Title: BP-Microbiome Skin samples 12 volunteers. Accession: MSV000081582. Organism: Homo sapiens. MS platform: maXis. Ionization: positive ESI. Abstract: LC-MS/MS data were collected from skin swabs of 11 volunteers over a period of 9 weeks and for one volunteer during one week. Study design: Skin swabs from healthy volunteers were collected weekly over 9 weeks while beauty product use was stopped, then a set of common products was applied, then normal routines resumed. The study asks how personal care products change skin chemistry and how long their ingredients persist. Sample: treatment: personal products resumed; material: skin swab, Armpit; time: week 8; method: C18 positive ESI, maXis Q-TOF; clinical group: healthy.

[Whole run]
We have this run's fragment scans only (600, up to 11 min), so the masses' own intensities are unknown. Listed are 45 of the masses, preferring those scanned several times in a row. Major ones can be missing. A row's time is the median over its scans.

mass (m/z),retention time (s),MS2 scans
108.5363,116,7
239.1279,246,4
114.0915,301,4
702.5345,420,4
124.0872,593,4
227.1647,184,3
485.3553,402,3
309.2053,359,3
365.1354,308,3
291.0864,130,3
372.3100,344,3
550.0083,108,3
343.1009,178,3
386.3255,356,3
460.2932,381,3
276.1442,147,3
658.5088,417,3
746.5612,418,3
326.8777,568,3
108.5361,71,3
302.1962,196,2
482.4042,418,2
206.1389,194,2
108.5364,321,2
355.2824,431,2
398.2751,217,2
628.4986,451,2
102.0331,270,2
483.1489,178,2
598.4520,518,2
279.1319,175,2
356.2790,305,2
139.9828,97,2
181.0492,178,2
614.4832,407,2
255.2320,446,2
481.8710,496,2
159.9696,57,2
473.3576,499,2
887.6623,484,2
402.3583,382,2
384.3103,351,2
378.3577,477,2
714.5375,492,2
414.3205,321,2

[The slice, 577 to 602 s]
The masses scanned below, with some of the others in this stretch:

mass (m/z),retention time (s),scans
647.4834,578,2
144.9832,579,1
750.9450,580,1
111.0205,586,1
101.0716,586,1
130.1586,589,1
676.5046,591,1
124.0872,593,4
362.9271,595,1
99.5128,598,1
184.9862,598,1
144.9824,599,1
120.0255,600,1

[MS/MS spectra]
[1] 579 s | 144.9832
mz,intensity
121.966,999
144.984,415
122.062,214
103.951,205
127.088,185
Best ion formula, uncertain: C5H2N2NaS+. Some main peaks are unassigned, so the spectrum may be mixed.

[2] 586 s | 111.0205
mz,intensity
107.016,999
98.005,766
Best ion formula, uncertain: C2H8O3P+. This scan alone may not settle the call.

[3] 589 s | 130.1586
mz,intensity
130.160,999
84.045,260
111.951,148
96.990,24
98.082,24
Best ion formula, uncertain: C8H20N+.

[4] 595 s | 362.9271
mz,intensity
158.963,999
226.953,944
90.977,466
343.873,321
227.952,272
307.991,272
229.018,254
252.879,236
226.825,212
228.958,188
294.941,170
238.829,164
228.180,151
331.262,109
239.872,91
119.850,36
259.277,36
Reads as salt cluster ion. Confidence 0.80.

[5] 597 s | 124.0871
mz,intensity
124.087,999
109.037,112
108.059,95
Best ion formula, uncertain: C6H10N3+. This scan alone may not settle the call.

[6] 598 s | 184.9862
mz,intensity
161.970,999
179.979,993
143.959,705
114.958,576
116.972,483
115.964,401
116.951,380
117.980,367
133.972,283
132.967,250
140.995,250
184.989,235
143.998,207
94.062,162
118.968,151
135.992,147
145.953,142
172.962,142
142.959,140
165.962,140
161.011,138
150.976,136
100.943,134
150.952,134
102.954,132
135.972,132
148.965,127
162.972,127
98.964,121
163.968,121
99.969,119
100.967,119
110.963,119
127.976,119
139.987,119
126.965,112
Reads as inorganic or metal-containing ion. This scan alone may not settle the call. Confidence 0.78.

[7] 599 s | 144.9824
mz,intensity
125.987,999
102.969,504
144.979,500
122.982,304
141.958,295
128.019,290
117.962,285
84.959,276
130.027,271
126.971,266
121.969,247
Reads as inorganic or metal-containing ion. This scan alone may not settle the call. Confidence 0.72.

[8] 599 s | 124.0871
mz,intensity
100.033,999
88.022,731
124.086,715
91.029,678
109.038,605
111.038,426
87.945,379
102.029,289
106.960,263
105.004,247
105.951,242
Best ion formula, uncertain: C6H10N3+. This scan alone may not settle the call. Some main peaks are unassigned, so the spectrum may be mixed.

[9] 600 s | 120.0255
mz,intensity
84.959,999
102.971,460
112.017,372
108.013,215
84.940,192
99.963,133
Reads as inorganic or metal-containing ion. Confidence 0.80.

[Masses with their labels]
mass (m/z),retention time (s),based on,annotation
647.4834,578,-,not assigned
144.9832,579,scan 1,tentatively C5H2N2NaS+ (the spectrum may be mixed)
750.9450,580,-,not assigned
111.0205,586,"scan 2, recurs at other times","tentatively C2H8O3P+ (perhaps background, or a peak's tail)"
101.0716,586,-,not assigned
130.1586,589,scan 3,tentatively C8H20N+
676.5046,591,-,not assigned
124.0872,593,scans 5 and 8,tentatively C6H10N3+
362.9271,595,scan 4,probably a salt cluster ion
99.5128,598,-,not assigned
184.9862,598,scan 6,probably an inorganic or metal-containing ion
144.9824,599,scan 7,probably an inorganic or metal-containing ion
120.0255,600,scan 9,probably an inorganic or metal-containing ion